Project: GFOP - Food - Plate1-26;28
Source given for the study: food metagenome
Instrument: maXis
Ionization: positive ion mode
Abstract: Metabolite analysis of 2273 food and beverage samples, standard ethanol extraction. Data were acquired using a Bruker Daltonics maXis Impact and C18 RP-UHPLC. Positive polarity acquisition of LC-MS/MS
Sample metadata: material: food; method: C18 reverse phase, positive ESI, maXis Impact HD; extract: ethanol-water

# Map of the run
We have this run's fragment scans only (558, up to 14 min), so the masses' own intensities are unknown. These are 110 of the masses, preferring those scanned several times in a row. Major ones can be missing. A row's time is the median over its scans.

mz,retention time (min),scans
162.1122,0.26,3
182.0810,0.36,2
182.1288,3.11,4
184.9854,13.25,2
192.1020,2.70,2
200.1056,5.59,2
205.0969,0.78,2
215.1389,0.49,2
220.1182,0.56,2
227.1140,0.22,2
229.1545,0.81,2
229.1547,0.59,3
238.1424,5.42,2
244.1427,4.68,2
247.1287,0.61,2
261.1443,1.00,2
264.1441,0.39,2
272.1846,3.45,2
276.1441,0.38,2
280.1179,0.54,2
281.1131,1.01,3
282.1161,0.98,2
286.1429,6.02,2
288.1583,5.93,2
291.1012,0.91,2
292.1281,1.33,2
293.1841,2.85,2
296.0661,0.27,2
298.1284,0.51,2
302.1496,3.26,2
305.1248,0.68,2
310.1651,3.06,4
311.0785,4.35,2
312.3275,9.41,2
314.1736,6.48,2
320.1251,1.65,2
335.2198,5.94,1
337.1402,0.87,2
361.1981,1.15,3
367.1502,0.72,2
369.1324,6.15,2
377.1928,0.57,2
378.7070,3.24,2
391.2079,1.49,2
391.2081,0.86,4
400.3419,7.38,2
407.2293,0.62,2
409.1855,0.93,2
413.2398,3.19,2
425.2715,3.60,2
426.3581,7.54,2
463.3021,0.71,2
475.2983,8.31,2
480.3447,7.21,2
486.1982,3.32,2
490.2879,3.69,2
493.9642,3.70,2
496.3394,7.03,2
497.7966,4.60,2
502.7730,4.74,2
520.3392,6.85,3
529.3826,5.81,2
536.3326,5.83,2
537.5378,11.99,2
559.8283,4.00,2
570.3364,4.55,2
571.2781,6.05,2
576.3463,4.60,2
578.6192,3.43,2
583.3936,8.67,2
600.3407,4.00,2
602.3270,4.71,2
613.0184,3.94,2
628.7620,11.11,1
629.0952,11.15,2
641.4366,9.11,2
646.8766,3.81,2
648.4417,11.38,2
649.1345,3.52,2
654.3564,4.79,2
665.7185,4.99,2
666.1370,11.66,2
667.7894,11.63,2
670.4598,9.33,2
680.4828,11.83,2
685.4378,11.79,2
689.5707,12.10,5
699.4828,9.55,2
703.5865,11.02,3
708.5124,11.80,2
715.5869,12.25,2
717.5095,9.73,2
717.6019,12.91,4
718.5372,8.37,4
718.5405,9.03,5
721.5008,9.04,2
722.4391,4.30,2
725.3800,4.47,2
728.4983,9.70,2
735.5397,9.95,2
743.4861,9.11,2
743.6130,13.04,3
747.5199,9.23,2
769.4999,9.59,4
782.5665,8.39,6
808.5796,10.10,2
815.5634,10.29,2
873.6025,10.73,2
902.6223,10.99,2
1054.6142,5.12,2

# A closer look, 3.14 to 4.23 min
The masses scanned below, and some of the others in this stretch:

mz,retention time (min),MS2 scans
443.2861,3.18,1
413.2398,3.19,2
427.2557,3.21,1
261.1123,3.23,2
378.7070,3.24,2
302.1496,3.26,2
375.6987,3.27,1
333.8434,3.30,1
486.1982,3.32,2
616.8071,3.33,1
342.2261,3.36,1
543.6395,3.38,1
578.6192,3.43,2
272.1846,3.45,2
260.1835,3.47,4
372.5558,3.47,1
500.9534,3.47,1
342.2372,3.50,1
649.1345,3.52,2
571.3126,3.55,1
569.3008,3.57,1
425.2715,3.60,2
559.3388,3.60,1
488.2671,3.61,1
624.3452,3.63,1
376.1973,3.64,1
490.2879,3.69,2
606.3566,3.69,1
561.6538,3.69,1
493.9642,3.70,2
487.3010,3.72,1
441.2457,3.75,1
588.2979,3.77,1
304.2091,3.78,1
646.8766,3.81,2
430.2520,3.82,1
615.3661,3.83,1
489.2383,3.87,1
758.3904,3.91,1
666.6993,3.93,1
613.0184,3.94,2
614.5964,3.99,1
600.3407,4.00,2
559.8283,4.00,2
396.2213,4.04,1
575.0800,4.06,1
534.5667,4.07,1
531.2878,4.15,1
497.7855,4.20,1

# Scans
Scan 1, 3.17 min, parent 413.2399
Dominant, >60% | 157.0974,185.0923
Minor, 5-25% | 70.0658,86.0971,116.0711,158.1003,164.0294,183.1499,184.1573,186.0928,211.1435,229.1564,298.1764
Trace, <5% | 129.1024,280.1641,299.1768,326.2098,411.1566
C19H33N4O6+; most likely C19H32N4O6 as [M+H]+. No structure assigned. Likely class: Polypeptides.
Assigned peaks:
- 298.1764 C14H24N3O4+
- 211.1435 C11H19N2O2+
- 185.0923 C8H13N2O3+
- 183.1499 C10H19N2O+
- 164.0294 C3H6N3O5+
- 157.0974 C7H13N2O2+
- 129.1024 C6H13N2O+
- 116.0711 C5H10NO2+
- 86.0971 C5H12N+
- 70.0658 C4H8N+
Chance of each structure for C19H32N4O6 [M+H]+:
- CC(C)CC(NC(=O)C1CCCN1C(=O)C(N)CO)C(=O)N1CCCC1C(=O)O (in silico): 0.08
- CCC(C)C(NC(=O)C1CCCN1C(=O)C(N)CO)C(=O)N1CCCC1C(=O)O (in silico): 0.08
- not listed: 0.84

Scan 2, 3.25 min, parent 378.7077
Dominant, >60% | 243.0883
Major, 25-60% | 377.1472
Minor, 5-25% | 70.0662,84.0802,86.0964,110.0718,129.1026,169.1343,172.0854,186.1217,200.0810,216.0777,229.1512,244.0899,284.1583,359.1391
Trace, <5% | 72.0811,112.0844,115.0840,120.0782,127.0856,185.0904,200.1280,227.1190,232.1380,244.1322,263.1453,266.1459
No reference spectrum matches. No formula scored well. Small ions: 169.1343 C9H17N2O+, 86.0964 C5H12N+, 84.0802 C5H10N+, 70.0662 C4H8N+.

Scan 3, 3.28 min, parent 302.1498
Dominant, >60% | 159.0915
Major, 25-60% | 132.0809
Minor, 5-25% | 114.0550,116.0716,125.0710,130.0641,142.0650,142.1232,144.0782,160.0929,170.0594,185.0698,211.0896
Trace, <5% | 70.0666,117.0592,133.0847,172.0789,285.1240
[M+H]+ of C16H19N3O3; probably trp-pro, NC(Cc1c[nH]c2ccccc12)C(=O)N1CCCC1C(=O)O or a near isomer. Likely class: Carboxylic acids and derivatives.
Assigned peaks:
- 285.1240 C16H17N2O3+ (NH3 lost)
- 185.0698 C11H9N2O+
- 170.0594 C11H8NO+
- 159.0915 C10H11N2+
- 142.1232 C8H16NO+
- 142.0650 C10H8N+
- 132.0809 C9H10N+
- 130.0641 C9H8N+
- 125.0710 C6H9N2O+
- 116.0716 C5H10NO2+
- 114.0550 C5H8NO2+

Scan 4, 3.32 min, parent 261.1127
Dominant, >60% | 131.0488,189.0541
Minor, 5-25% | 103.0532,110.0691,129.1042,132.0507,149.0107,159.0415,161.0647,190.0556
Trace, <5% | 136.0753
C15H17O4+; most likely C15H16O4 as [M+H]+. No structure assigned. Likely class: Coumarins and derivatives.
Assigned peaks:
- 189.0541 C11H9O3+ (C4H8O lost)
- 131.0488 C9H7O+
- 103.0532 C8H7+
Chance of each structure:
- Meranzin, COc1ccc2ccc(=O)oc2c1CC(O)C(C)(C)O as [M+H-H2O]+: 0.13
- Isomeranzin, COc1ccc2ccc(=O)oc2c1CC(=O)C(C)C as [M+H]+: 0.09
- Meranzin, COc1ccc2ccc(=O)oc2c1CC1OC1(C)C as [M+H]+: 0.08
- not listed: 0.70

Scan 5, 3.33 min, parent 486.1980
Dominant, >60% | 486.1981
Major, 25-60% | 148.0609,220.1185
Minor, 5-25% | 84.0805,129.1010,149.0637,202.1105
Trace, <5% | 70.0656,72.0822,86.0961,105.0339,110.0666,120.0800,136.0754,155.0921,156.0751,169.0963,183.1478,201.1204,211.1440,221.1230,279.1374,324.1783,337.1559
C23H28N5O7+; most likely C23H27N5O7 as [M+H]+. No structure assigned.
Assigned peaks:
- 486.1981 C23H28N5O7+ (precursor)
- 337.1559 C20H21N2O3+
- 211.1440 C11H19N2O2+
- 183.1478 C10H19N2O+
- 169.0963 C8H13N2O2+
- 156.0751 C6H10N3O2+
- 155.0921 C6H11N4O+
- 129.1010 C6H13N2O+
- 120.0800 C8H10N+
- 105.0339 C7H5O+
- 86.0961 C5H12N+
- 84.0805 C5H10N+
- 70.0656 C4H8N+
Chance of each structure for C23H27N5O7 [M+H]+:
- CC(=CCNc1ncnc2nc[nH]c12)COC1OC(COC(=O)c2ccccc2)C(O)C(O)C1O (in silico): 0.15
- CC(=CCNc1ncnc2nc[nH]c12)COC1OC(CO)C(O)C(O)C1OC(=O)c1ccccc1 (in silico): 0.04
- not listed: 0.81

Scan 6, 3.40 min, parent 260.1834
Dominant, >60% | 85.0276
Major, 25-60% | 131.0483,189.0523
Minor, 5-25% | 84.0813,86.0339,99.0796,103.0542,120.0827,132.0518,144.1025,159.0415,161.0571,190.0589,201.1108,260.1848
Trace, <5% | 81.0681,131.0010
Best ion formula, uncertain: C13H26NO4+.
Assigned peaks:
- 260.1848 C13H26NO4+ (precursor)
- 201.1108 C10H17O4+ (C3H9N lost)
- 144.1025 C7H14NO2+
- 131.0483 C9H7O+
- 103.0542 C8H7+
- 99.0796 C6H11O+
- 85.0276 C4H5O2+
- 84.0813 C5H10N+

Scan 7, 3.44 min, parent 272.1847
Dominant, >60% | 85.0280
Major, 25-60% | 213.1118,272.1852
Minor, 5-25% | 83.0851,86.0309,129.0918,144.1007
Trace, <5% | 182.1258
CAR 7:1, C14H25NO4, [M+H]+; acylcarnitine by its class-specific fragments.
Assigned peaks:
- 272.1852 C14H26NO4+ (precursor)
- 213.1118 C11H17O4+ (C3H9N lost)
- 144.1007 C7H14NO2+
- 129.0918 C7H13O2+
- 85.0280 C4H5O2+
- 83.0851 C6H11+

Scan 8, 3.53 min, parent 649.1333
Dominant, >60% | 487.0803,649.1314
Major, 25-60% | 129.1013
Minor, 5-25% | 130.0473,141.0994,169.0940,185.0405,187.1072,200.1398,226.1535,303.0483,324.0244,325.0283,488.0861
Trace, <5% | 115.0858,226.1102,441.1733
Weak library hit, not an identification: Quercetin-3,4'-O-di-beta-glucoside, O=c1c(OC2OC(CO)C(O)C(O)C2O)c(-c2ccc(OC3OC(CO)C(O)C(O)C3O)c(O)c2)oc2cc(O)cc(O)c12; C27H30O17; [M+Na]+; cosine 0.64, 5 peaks. No formula scored well. Precursor loses C6H10O5 to 487.0803, C12H20O10 to 325.0283.

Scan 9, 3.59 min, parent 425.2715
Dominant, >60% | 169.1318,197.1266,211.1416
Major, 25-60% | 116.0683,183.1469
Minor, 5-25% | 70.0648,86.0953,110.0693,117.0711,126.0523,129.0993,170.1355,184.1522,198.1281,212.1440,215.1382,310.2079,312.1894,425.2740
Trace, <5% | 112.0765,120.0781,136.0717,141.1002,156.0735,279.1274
C21H37N4O5+; most likely C21H36N4O5 as [M+H]+. No structure assigned.
Assigned peaks:
- 425.2740 C21H37N4O5+ (precursor)
- 312.1894 C15H26N3O4+
- 215.1382 C10H19N2O3+
- 211.1416 C11H19N2O2+
- 197.1266 C10H17N2O2+
- 183.1469 C10H19N2O+
- 169.1318 C9H17N2O+
- 86.0953 C5H12N+
- 70.0648 C4H8N+
Chance of each structure for C21H36N4O5 [M+H]+:
- CC(C)CC(N)C(=O)N1CCCC1C(=O)NC(C(=O)N1CCCC1C(=O)O)C(C)C (in silico): 0.14
- CCC(C)C(N)C(=O)N1CCCC1C(=O)NC(C(=O)N1CCCC1C(=O)O)C(C)C (in silico): 0.04
- not listed: 0.82

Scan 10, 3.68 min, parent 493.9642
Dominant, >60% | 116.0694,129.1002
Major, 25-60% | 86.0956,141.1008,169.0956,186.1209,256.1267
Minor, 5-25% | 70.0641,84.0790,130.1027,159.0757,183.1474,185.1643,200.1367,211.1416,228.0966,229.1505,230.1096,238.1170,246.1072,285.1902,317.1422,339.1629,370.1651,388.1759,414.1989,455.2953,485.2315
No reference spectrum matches. No formula scored well. Small ions: 116.0694 C5H10NO2+, 86.0956 C5H12N+, 84.0790 C5H10N+, 70.0641 C4H8N+.

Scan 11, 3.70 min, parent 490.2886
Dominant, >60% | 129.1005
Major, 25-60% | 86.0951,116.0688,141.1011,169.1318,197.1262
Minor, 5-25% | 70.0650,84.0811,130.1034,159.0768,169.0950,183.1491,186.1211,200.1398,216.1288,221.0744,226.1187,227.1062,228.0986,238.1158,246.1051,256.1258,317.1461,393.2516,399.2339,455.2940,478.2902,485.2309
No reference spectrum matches. No formula scored well. Small ions: 116.0688 C5H10NO2+, 86.0951 C5H12N+, 84.0811 C5H10N+, 70.0650 C4H8N+.

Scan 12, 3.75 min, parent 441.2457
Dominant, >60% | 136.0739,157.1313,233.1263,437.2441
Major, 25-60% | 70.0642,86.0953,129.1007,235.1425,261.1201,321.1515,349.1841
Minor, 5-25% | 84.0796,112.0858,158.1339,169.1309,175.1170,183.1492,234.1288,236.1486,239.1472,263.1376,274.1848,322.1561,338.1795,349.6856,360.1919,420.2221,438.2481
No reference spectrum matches. No formula scored well. Small ions: 86.0953 C5H12N+, 84.0796 C5H10N+, 70.0642 C4H8N+.

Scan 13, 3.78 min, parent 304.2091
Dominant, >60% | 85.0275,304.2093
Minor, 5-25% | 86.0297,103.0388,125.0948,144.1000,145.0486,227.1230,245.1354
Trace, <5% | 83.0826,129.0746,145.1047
Probably CAR 8:0;O, C15H29NO5, as [M+H]+.
Assigned peaks:
- 304.2093 C15H30NO5+ (precursor)
- 245.1354 C12H21O5+ (C3H9N lost)
- 145.0486 C6H9O4+
- 144.1000 C7H14NO2+
- 125.0948 C8H13O+
- 103.0388 C4H7O3+
- 85.0275 C4H5O2+

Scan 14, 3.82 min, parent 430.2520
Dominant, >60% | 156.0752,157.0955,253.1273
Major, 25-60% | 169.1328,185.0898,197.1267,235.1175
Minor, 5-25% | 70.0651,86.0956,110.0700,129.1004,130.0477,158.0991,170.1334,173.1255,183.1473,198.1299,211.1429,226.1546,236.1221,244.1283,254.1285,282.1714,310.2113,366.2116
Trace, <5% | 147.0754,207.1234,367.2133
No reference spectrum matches. No formula scored well. Small ions: 86.0956 C5H12N+, 70.0651 C4H8N+.

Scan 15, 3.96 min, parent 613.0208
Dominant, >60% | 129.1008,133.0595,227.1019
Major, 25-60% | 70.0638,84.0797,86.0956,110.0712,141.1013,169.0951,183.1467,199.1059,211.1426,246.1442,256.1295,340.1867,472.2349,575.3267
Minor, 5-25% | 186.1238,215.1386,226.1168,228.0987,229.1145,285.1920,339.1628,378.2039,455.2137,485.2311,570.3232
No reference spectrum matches. No formula scored well. Small ions: 86.0956 C5H12N+, 84.0797 C5H10N+, 70.0638 C4H8N+.

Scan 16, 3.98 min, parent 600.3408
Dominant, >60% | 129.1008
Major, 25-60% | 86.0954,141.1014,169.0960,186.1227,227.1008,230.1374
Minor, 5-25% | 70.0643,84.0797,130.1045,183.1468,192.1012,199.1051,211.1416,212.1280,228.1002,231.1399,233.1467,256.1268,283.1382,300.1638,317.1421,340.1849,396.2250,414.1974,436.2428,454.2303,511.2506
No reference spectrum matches. No formula scored well. Small ions: 86.0954 C5H12N+, 84.0797 C5H10N+, 70.0643 C4H8N+.

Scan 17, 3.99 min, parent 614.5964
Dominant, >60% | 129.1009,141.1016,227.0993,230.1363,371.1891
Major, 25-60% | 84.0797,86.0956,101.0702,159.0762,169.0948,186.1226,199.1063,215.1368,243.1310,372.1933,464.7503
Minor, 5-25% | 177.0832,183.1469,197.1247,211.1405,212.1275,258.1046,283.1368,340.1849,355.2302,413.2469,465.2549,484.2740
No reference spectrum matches. No formula scored well. Small ions: 101.0702 C4H9N2O+, 86.0956 C5H12N+, 84.0797 C5H10N+.

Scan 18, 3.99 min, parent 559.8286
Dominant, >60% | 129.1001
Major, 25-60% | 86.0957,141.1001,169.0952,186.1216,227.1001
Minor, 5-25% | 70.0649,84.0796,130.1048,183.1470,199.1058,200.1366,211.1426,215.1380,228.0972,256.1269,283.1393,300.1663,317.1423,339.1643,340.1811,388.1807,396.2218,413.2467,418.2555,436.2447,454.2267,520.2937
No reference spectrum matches. No formula scored well. Small ions: 86.0957 C5H12N+, 84.0796 C5H10N+, 70.0649 C4H8N+.

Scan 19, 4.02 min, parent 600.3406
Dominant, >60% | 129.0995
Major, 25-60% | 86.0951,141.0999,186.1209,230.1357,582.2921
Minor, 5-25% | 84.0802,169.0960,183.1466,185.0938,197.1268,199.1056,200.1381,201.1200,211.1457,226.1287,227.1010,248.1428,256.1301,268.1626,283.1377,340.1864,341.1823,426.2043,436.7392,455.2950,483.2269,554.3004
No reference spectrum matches. No formula scored well. Precursor loses C2H6O to 554.3004. Small ions: 86.0951 C5H12N+, 84.0802 C5H10N+.

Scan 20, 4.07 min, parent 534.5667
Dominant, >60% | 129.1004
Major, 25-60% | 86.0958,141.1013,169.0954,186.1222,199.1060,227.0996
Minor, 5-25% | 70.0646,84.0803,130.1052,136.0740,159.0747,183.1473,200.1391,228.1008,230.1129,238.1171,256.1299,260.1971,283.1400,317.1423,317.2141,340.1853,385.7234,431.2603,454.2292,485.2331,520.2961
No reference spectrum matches. No formula scored well. Small ions: 86.0958 C5H12N+, 84.0803 C5H10N+, 70.0646 C4H8N+.

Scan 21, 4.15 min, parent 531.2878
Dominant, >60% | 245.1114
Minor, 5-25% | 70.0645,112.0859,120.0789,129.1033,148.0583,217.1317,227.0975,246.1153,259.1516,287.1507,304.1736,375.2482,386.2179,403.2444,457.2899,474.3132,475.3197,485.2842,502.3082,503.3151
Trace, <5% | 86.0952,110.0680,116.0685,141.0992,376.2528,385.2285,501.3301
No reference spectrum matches. No formula scored well. Small ions: 129.1033 C6H13N2O+, 70.0645 C4H8N+.

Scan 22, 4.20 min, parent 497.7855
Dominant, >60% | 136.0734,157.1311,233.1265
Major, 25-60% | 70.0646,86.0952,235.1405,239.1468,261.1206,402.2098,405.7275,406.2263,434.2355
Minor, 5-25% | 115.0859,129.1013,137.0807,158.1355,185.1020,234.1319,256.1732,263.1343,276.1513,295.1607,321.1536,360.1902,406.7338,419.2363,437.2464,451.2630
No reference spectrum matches. No formula scored well. Small ions: 115.0859 C5H11N2O+, 86.0952 C5H12N+, 70.0646 C4H8N+.

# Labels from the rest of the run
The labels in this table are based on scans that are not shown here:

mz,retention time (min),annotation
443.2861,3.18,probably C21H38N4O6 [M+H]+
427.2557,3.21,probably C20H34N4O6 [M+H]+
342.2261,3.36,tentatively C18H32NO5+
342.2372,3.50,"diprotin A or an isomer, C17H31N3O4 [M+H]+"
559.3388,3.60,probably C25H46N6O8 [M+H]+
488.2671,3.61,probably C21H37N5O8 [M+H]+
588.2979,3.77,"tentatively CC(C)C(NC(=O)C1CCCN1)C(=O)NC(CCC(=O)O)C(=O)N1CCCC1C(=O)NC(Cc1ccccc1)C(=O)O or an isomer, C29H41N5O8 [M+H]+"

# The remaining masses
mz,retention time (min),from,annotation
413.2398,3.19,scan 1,probably C19H32N4O6 [M+H]+
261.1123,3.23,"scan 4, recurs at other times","probably C15H16O4 [M+H]+ (perhaps background, or a peak's tail)"
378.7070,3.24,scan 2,unlabelled
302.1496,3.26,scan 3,"likely trp-pro or an isomer, C16H19N3O3 [M+H]+"
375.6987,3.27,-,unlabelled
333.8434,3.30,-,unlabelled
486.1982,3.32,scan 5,probably C23H27N5O7 [M+H]+
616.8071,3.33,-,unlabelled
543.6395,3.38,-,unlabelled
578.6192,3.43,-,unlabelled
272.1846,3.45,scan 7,"CAR 7:1, C14H25NO4 [M+H]+"
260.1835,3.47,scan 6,tentatively C13H26NO4+
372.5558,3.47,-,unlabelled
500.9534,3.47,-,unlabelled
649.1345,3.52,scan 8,unlabelled
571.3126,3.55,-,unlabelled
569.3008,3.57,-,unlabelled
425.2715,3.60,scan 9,probably C21H36N4O5 [M+H]+
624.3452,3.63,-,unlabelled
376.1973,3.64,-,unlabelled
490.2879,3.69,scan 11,unlabelled
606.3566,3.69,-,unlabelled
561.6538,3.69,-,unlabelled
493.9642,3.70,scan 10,unlabelled
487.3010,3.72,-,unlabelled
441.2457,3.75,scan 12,unlabelled
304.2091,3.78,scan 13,"likely CAR 8:0;O, C15H29NO5 [M+H]+"
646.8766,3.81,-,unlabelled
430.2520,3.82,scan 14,unlabelled
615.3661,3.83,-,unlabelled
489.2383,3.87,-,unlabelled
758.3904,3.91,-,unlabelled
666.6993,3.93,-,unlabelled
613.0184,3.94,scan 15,unlabelled
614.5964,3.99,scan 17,unlabelled
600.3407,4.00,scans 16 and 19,unlabelled
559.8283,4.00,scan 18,unlabelled
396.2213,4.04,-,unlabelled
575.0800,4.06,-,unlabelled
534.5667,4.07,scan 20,unlabelled
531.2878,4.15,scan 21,unlabelled
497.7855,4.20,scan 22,unlabelled